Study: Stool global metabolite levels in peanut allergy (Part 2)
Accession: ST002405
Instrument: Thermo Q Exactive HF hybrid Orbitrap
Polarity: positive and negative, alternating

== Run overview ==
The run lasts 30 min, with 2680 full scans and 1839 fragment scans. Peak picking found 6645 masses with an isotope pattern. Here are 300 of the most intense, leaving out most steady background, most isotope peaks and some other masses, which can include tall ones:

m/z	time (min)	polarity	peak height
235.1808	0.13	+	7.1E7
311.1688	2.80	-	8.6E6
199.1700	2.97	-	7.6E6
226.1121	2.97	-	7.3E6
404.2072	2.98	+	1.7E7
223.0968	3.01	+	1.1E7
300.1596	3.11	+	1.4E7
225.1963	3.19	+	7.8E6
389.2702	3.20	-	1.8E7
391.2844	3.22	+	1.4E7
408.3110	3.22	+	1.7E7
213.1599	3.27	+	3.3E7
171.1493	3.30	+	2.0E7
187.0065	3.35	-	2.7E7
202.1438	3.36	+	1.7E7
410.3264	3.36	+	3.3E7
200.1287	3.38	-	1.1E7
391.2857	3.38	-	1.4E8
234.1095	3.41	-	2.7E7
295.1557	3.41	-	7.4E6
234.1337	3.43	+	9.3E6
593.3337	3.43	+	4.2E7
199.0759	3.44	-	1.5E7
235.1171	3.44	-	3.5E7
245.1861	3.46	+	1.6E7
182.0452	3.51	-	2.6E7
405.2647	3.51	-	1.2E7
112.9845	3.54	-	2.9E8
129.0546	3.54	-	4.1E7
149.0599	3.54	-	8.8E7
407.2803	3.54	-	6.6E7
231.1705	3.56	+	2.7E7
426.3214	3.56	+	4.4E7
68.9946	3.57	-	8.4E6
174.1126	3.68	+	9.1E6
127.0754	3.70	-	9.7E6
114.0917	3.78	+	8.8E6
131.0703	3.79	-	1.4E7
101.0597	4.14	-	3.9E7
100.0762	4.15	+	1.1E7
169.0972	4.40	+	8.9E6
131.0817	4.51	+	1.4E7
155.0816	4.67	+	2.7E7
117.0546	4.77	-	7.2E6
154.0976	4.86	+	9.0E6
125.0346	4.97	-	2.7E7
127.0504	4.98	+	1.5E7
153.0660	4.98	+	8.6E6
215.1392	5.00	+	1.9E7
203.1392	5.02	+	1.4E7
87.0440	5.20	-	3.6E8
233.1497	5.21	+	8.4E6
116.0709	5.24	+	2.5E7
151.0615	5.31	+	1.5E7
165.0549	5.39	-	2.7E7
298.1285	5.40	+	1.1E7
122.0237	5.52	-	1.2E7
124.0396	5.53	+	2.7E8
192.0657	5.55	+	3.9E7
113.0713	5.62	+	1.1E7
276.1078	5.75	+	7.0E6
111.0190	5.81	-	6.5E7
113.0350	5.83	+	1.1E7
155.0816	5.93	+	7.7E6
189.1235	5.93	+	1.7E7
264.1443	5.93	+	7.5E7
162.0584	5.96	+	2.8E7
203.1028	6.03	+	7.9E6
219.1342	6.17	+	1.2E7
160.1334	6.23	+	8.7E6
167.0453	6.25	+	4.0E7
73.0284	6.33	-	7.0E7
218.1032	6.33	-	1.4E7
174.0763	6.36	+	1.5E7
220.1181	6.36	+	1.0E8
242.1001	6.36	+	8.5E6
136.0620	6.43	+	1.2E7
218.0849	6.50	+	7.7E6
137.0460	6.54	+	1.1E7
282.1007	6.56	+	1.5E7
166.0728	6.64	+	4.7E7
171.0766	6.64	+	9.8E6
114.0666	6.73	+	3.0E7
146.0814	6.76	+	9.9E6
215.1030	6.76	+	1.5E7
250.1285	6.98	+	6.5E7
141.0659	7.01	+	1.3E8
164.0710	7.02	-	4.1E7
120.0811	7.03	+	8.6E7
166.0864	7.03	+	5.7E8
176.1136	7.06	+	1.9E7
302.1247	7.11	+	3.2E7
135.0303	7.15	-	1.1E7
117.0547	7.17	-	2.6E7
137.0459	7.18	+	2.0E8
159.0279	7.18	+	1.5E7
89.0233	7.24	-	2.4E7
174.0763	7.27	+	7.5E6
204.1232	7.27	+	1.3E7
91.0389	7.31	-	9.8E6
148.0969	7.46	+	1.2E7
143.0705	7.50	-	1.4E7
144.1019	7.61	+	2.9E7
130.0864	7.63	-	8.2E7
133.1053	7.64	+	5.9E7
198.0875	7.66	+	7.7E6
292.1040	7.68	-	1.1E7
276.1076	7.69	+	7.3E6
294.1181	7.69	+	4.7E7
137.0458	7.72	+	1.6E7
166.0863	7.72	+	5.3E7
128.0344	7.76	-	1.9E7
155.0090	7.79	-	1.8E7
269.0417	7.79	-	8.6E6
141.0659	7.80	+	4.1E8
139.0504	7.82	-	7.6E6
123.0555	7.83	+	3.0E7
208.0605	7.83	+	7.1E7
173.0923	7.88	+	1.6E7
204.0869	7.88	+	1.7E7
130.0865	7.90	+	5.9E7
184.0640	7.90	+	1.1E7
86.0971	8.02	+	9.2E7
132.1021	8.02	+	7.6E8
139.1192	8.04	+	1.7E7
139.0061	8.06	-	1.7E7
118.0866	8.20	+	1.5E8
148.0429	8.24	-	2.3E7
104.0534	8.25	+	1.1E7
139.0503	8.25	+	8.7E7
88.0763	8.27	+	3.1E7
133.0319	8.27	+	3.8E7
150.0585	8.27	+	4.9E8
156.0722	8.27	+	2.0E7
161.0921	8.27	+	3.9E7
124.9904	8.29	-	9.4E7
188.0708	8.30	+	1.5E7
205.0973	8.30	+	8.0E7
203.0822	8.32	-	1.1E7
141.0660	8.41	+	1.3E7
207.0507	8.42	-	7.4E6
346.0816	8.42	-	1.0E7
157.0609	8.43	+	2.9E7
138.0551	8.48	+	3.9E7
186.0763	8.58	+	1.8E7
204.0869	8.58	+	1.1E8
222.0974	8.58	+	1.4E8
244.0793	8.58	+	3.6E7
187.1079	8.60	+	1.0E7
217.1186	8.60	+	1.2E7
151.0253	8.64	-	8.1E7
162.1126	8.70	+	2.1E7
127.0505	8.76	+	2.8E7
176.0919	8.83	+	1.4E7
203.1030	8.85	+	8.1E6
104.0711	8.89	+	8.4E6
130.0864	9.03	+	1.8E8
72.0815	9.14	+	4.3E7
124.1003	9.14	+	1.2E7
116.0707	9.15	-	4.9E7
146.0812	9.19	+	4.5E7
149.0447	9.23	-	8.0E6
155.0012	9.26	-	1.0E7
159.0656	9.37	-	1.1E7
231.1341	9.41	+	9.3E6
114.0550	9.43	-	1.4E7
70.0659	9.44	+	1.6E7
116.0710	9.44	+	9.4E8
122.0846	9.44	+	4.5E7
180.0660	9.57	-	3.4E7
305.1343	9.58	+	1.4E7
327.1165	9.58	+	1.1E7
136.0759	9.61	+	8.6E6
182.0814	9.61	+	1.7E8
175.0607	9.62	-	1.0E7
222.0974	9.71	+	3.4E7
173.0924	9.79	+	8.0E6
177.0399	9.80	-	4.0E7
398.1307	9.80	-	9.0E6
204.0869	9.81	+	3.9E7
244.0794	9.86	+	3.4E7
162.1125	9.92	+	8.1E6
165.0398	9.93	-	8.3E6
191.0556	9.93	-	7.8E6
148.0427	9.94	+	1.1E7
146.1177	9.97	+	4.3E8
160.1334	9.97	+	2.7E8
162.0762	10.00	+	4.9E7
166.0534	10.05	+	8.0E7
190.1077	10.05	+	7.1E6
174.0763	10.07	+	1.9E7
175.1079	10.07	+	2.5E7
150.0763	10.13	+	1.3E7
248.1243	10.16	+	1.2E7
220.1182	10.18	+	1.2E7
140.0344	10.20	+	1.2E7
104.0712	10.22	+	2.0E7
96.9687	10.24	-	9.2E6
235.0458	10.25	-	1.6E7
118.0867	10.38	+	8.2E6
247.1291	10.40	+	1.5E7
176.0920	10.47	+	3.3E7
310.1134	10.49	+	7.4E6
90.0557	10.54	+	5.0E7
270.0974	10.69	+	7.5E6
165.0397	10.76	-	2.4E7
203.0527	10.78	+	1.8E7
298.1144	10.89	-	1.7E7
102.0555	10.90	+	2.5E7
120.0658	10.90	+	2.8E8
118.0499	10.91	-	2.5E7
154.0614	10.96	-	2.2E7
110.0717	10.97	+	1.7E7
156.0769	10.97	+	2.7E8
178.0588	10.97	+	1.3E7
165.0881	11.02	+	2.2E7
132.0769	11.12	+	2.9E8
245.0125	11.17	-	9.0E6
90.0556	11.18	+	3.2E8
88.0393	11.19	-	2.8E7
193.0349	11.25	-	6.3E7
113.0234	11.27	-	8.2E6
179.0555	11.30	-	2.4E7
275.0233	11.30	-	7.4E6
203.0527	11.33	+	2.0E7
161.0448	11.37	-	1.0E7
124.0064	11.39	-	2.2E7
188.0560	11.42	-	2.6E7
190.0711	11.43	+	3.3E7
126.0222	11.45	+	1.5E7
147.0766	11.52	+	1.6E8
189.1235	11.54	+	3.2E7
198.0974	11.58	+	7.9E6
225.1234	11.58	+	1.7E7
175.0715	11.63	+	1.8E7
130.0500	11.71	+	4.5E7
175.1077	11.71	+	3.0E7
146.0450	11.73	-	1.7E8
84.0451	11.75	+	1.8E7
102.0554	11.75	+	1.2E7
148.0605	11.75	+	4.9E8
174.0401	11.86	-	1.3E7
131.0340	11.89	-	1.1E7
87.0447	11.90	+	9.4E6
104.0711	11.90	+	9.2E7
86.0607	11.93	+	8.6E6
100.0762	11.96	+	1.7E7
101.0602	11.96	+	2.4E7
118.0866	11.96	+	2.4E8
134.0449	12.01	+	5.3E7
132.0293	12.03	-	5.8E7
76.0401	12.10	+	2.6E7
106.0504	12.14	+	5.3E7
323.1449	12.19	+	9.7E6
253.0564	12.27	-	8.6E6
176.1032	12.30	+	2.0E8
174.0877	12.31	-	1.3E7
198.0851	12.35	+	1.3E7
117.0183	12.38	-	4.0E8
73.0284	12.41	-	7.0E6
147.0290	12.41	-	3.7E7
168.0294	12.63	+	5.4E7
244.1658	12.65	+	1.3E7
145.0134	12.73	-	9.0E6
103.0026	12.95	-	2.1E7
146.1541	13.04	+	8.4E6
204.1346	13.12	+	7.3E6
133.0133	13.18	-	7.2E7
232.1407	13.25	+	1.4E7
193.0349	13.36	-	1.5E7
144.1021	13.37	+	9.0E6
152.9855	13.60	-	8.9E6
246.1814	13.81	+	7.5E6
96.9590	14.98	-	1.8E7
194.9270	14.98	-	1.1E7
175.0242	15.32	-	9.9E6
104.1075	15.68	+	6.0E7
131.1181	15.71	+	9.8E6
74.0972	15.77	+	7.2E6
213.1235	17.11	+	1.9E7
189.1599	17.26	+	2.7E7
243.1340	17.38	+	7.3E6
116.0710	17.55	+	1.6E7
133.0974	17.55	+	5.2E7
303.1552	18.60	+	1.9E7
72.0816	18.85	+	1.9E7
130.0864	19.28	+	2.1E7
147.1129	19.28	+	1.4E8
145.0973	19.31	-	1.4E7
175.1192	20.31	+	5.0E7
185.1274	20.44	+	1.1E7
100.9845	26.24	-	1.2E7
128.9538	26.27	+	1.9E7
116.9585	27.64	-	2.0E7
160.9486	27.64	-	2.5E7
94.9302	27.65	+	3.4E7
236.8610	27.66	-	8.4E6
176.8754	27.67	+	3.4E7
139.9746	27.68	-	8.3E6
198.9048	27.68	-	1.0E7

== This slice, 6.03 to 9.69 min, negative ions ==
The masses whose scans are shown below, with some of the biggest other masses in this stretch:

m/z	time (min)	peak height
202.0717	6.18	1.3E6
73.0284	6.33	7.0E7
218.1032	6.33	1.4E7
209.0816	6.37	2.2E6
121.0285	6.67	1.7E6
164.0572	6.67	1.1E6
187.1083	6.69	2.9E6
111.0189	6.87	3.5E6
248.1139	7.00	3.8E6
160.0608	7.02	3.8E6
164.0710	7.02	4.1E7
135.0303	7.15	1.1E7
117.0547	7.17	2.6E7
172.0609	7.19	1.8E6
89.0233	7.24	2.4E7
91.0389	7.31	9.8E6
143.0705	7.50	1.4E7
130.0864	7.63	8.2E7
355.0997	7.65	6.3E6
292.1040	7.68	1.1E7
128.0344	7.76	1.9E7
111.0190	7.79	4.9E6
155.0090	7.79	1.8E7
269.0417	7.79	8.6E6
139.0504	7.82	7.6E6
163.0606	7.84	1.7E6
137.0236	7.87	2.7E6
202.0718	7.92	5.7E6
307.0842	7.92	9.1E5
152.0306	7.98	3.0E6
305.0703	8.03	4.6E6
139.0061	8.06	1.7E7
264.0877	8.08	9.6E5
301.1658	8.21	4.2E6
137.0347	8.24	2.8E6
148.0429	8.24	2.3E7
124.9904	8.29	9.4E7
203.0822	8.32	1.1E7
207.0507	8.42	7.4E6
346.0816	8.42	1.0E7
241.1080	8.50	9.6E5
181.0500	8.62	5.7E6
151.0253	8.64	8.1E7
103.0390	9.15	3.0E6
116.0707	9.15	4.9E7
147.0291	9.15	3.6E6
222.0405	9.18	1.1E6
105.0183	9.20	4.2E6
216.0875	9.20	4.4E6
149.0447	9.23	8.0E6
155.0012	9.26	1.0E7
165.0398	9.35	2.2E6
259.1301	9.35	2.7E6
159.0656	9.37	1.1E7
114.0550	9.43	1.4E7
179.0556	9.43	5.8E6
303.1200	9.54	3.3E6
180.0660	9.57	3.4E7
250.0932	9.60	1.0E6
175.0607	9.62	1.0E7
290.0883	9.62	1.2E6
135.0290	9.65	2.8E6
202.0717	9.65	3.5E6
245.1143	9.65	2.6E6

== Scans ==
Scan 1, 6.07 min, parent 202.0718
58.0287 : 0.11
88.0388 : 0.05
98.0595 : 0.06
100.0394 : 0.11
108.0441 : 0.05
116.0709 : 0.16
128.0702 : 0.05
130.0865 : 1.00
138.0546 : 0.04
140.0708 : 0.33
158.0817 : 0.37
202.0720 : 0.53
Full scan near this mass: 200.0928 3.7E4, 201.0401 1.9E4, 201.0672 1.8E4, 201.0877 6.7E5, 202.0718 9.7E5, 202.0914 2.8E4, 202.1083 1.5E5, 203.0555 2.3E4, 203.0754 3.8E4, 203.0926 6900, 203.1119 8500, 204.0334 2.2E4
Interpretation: Neutral losses: CO2 to 158.0817, C3H2O3 to 116.0709.

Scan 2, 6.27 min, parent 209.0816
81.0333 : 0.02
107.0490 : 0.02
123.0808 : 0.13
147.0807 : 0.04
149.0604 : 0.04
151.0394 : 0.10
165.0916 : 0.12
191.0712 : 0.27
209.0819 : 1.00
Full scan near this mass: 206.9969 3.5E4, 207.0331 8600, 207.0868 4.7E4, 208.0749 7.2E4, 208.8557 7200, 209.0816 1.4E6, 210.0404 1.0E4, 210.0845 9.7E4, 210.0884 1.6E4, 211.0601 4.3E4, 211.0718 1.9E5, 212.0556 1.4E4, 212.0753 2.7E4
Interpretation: Neutral losses: H2O to 191.0712, CO2 to 165.0916, C2H4O2 to 149.0604, C3H2O3 to 123.0808.

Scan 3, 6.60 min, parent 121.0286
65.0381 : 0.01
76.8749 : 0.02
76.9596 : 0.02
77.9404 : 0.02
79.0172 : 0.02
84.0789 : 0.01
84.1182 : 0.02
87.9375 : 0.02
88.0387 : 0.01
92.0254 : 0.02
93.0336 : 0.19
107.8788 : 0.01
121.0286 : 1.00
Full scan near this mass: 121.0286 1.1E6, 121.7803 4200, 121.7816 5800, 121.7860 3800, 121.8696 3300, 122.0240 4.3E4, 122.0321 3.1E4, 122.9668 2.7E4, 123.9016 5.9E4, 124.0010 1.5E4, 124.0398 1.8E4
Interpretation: Neutral losses: CO to 93.0336. Fragments with one fitting formula: 92.0254 C4H2N3-.

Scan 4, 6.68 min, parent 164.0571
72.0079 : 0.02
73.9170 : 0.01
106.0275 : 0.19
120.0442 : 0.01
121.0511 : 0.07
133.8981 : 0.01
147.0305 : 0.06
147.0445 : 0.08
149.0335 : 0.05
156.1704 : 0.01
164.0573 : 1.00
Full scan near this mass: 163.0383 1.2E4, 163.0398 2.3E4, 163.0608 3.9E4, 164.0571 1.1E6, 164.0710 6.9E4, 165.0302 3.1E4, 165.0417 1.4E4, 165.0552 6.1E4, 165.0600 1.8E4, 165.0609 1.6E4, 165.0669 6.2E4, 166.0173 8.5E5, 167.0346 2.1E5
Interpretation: Probably not a sample metabolite as such: magnesium adduct ion, MgC7H10NO2-. Confidence 0.58.

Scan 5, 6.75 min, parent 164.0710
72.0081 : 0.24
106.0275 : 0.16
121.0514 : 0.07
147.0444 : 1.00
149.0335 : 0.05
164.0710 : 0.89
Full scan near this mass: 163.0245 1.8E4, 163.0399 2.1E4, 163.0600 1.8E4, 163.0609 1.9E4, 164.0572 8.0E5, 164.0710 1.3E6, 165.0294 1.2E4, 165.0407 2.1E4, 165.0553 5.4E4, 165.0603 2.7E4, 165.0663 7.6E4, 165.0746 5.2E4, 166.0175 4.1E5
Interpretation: Ion formula C9H10NO2-; adduct and structure open. Confidence 0.97. Likely class: Carboxylic acids and derivatives. This scan alone may not settle the call.
Annotated peaks: 164.0710: precursor | 147.0444: C9H7O2- (NH3 lost)

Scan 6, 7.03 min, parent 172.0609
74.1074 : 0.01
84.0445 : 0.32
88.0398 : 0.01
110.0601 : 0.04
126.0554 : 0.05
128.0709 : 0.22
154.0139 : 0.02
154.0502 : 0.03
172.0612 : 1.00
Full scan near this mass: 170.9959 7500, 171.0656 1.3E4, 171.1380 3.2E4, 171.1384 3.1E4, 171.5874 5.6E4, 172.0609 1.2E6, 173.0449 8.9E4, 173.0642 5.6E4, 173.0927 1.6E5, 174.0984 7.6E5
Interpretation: Neutral losses: CO2 to 128.0709, CH2O2 to 126.0554.

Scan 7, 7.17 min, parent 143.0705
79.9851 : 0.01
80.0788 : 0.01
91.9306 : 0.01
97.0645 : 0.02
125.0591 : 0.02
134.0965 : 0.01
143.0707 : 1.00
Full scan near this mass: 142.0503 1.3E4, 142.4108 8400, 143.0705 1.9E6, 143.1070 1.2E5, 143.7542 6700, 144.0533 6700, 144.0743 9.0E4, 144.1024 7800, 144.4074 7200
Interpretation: Neutral losses: H2O to 125.0591, CH2O2 to 97.0645.

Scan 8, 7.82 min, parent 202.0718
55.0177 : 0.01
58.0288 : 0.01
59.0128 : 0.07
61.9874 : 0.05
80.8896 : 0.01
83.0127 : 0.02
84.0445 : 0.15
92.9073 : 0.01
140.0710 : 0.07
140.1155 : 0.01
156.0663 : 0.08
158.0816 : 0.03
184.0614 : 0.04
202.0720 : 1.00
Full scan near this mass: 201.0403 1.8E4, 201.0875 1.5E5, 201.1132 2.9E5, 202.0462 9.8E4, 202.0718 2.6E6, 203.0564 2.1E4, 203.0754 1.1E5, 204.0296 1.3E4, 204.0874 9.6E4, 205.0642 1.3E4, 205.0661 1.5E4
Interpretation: Tentative composition C8H12NO5-. This spectrum alone may not be enough to confirm it.

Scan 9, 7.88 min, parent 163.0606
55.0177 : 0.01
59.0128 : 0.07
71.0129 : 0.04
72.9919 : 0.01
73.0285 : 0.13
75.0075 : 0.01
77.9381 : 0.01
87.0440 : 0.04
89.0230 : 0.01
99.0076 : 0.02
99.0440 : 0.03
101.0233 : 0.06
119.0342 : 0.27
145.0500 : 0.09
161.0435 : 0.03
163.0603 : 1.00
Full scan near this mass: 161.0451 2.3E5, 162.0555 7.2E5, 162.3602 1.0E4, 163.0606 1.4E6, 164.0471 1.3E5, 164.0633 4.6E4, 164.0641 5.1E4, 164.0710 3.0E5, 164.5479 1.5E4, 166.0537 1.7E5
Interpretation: Ion formula C6H11O5-; adduct and structure open. This scan alone may not settle the call.

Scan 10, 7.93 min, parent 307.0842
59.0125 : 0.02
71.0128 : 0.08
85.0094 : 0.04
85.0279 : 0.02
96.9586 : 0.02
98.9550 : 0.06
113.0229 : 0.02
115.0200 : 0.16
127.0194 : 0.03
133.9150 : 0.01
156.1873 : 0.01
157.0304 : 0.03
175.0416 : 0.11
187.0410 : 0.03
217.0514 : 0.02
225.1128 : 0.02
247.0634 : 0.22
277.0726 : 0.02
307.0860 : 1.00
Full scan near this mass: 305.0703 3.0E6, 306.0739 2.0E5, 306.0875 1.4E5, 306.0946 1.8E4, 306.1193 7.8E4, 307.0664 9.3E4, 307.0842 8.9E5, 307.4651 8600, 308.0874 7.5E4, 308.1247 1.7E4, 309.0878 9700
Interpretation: Neutral losses: C2H4O2 to 247.0634, C5H8O4 to 175.0416.

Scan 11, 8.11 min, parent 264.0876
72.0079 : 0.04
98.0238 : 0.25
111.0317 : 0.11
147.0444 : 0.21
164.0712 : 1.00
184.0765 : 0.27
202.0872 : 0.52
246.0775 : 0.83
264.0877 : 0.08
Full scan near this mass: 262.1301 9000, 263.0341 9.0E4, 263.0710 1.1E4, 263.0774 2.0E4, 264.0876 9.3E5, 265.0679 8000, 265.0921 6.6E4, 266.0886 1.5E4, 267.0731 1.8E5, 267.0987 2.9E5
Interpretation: Tentatively N-succinyl-phenylalanine, O=C(O)CCC(=O)NC(Cc1ccccc1)C(=O)O (C13H15NO5, [M-H]-). Confidence 0.69. Likely class: Carboxylic acids and derivatives.
Structure candidates for C13H15NO5 [M-H]-, most likely first: N-succinyl-phenylalanine, O=C(O)CCC(=O)NC(Cc1ccccc1)C(=O)O (69%) | something else (31%)
Annotated peaks: 264.0877: precursor | 246.0775: C13H12NO4- (H2O lost) | 202.0872: C12H12NO2- (CH2O3 lost) | 184.0765: C12H10NO- (CH4O4 lost) | 164.0712: C9H10NO2- | 147.0444: C9H7O2-

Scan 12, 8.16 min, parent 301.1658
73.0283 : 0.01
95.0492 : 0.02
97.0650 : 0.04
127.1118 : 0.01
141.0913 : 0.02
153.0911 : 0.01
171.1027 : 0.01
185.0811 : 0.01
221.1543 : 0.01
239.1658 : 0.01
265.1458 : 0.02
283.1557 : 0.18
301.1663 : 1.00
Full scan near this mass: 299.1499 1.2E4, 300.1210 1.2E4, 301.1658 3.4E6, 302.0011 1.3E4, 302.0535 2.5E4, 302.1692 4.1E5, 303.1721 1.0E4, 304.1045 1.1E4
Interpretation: Candidate ion formulas, none certain: C15H25O6- 0.94. The first would be C15H26O6 as [M-H]-. Under C15H25O6-: fragments: 283.1557 C15H23O5-, 265.1458 C15H21O4-, 239.1658 C14H23O3-, 221.1543 C14H21O2-, 171.1027 C9H15O3-. Neutral losses: H2O to 283.1557.

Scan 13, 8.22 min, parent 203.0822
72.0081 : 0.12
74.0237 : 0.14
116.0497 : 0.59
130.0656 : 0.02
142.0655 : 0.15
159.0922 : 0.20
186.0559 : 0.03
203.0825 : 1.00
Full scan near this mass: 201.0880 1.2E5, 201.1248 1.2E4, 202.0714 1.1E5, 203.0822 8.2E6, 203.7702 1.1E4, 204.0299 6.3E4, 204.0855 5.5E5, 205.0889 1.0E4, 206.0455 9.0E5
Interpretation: Tentative composition C11H11N2O2-. This spectrum alone may not be enough to confirm it.

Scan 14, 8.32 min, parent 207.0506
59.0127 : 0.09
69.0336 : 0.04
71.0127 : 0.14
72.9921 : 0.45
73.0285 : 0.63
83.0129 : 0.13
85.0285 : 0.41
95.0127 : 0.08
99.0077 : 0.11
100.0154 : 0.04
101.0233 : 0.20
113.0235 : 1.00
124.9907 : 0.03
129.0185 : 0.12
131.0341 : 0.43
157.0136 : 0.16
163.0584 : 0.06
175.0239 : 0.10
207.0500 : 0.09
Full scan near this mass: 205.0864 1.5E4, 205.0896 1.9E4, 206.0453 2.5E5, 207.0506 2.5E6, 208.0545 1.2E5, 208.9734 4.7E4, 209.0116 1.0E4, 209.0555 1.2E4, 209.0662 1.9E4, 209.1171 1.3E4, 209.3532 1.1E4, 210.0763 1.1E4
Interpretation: Tentative composition C7H11O7-. This spectrum alone may not be enough to confirm it.

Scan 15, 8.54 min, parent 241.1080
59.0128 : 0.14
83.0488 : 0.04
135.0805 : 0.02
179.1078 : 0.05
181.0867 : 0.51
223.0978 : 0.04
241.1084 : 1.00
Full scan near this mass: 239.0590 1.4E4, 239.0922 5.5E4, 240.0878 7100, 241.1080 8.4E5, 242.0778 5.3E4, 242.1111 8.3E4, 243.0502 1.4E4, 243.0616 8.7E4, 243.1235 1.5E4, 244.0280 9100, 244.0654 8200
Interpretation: Candidate ion formulas, none certain: C12H17O5- 0.95. The first would be C12H18O5 as [M-H]-. Under C12H17O5-: peaks explained: 223.0978 C12H15O4-, 181.0867 C10H13O3-, 179.1078 C11H15O2-. Neutral losses: C2H4O2 to 181.0867.

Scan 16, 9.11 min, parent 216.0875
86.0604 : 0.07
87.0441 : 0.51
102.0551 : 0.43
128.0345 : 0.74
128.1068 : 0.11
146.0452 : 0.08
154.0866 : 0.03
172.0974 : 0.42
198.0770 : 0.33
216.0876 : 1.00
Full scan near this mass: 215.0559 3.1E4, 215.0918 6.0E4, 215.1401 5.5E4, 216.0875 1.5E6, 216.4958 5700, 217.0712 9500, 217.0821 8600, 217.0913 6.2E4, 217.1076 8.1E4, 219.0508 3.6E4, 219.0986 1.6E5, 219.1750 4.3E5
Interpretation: Tentative composition C9H14NO5-. This scan alone may not settle the call.

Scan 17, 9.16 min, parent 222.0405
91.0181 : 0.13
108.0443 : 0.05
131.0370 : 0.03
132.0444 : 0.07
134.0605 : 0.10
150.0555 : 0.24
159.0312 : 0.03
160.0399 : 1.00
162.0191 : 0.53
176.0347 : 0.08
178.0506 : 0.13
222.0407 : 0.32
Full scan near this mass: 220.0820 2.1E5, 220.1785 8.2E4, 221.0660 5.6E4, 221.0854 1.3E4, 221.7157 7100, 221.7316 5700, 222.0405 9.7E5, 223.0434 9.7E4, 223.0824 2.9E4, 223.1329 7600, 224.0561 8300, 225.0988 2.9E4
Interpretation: Neutral losses: CO2 to 178.0506, C2H4O2 to 162.0191.

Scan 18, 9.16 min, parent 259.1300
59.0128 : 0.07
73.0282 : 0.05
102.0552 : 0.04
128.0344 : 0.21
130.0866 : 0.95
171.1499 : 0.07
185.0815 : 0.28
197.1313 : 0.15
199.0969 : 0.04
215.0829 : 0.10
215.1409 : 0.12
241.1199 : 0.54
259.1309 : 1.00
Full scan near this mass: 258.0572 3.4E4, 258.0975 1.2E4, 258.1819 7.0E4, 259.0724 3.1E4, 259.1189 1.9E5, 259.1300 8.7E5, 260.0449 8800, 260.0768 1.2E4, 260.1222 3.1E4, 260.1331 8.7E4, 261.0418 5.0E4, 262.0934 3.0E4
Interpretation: Ion formula C11H19N2O5-; adduct and structure open. This scan alone may not settle the call.

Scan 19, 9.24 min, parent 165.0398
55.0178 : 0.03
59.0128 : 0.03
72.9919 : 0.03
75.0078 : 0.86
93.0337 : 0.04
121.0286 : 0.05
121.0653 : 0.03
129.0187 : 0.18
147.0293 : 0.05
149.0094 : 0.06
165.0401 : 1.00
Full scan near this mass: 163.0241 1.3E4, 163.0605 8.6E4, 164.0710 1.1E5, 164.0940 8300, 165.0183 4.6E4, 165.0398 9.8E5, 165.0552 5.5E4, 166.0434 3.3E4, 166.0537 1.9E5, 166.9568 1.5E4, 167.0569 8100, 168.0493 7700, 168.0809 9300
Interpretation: Ion formula C5H9O6-; adduct and structure open. This scan alone may not settle the call.

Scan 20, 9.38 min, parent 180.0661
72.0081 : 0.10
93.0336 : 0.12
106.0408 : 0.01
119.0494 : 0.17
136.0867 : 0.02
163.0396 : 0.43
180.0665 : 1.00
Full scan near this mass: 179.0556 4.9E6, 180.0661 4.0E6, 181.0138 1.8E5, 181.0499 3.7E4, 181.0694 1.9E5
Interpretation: Likely Tyrosine, NC(Cc1ccc(O)cc1)C(=O)O (C9H11NO3, [M-H]-). Confidence 0.90.
Structure candidates for C9H11NO3 [M-H]-, most likely first: Tyrosine, NC(Cc1ccc(O)cc1)C(=O)O (90%) | 2-amino-3-(6-oxocyclohexa-2,4-dien-1-yl)propanoic acid, NC(CC1C=CC=CC1=O)C(=O)O (3%) | something else (7%)
Annotated peaks: 180.0665: precursor | 163.0396: C9H7O3- (NH3 lost)

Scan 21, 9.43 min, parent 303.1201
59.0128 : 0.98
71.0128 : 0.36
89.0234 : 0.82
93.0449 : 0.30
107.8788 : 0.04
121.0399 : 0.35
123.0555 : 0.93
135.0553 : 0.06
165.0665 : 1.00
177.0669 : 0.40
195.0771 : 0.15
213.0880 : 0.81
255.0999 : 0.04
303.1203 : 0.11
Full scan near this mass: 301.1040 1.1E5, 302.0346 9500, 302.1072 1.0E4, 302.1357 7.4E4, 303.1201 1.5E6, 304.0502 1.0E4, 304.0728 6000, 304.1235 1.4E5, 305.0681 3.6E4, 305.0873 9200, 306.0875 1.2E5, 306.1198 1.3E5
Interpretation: Tentative composition C12H19N2O7-.

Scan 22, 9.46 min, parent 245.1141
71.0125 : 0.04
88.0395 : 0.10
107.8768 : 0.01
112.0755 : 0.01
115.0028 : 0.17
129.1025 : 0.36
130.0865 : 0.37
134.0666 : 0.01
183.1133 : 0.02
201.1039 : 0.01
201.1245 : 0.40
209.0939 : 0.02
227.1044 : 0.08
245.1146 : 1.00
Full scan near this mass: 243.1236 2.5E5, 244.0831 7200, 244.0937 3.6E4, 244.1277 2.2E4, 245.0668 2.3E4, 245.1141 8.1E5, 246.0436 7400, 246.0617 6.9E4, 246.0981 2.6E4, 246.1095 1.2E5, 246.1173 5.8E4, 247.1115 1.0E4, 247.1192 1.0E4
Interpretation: Tentative composition C10H17N2O5-. This spectrum alone may not be enough to confirm it.

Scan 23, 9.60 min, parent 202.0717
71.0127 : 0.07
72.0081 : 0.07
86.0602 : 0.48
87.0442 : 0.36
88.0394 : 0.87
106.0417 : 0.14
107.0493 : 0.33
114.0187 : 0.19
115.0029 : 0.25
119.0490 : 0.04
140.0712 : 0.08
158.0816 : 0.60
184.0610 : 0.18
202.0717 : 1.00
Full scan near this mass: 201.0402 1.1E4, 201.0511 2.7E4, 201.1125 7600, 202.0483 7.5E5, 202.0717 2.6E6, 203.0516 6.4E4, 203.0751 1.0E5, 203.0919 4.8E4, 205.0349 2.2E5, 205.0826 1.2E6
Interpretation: Neutral losses: H2O to 184.0610, CO2 to 158.0816.

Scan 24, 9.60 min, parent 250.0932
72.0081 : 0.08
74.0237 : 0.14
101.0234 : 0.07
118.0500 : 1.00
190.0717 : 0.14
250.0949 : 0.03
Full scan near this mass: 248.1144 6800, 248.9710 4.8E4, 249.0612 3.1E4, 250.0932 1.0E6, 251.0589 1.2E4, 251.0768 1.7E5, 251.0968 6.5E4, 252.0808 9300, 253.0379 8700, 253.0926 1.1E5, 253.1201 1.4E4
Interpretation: Neutral losses: C2H4O2 to 190.0717, C5H8O4 to 118.0500.

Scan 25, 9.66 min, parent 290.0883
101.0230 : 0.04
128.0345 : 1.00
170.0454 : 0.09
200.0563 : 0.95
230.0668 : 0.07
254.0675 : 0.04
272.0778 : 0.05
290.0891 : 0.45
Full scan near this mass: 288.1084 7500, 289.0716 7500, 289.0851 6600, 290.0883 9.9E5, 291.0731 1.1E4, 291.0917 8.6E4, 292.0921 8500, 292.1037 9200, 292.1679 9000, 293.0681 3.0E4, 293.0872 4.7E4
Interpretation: C11H16NO8-; most likely C11H17NO8 as [M-H]-. No structure assigned.

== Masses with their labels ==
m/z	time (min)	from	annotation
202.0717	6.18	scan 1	no label
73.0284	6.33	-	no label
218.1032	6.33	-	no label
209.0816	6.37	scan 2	no label
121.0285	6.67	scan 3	no label
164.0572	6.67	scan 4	probably a magnesium adduct ion
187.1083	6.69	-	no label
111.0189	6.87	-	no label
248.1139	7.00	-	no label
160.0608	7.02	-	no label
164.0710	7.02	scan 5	probably C9H10NO2-
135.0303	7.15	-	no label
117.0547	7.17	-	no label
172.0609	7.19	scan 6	no label
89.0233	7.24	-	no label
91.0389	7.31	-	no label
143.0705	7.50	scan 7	no label
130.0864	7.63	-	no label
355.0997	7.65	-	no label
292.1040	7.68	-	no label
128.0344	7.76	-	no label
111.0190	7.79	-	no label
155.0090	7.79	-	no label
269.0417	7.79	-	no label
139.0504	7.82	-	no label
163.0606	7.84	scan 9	probably C6H11O5-
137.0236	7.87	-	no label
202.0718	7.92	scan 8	tentatively C8H12NO5-
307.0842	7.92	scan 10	no label
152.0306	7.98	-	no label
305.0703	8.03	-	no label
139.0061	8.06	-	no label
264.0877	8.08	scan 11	tentatively N-succinyl-phenylalanine, C13H15NO5 [M-H]-
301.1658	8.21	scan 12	no label
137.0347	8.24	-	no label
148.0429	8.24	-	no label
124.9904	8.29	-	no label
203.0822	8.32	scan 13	tentatively C11H11N2O2-
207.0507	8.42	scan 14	tentatively C7H11O7-
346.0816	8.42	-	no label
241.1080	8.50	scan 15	no label
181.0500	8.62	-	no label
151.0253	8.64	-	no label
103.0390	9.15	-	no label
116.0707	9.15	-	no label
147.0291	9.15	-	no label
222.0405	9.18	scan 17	no label
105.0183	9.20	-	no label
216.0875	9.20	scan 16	tentatively C9H14NO5-
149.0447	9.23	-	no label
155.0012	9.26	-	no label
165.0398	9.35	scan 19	probably C5H9O6-
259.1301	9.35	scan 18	probably C11H19N2O5-
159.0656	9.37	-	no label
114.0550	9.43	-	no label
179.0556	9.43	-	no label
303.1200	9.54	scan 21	tentatively C12H19N2O7-
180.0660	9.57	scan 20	likely Tyrosine, C9H11NO3 [M-H]-
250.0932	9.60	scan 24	no label
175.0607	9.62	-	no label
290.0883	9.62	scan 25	probably C11H17NO8 [M-H]-
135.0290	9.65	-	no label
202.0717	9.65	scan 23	no label
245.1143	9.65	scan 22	tentatively C10H17N2O5-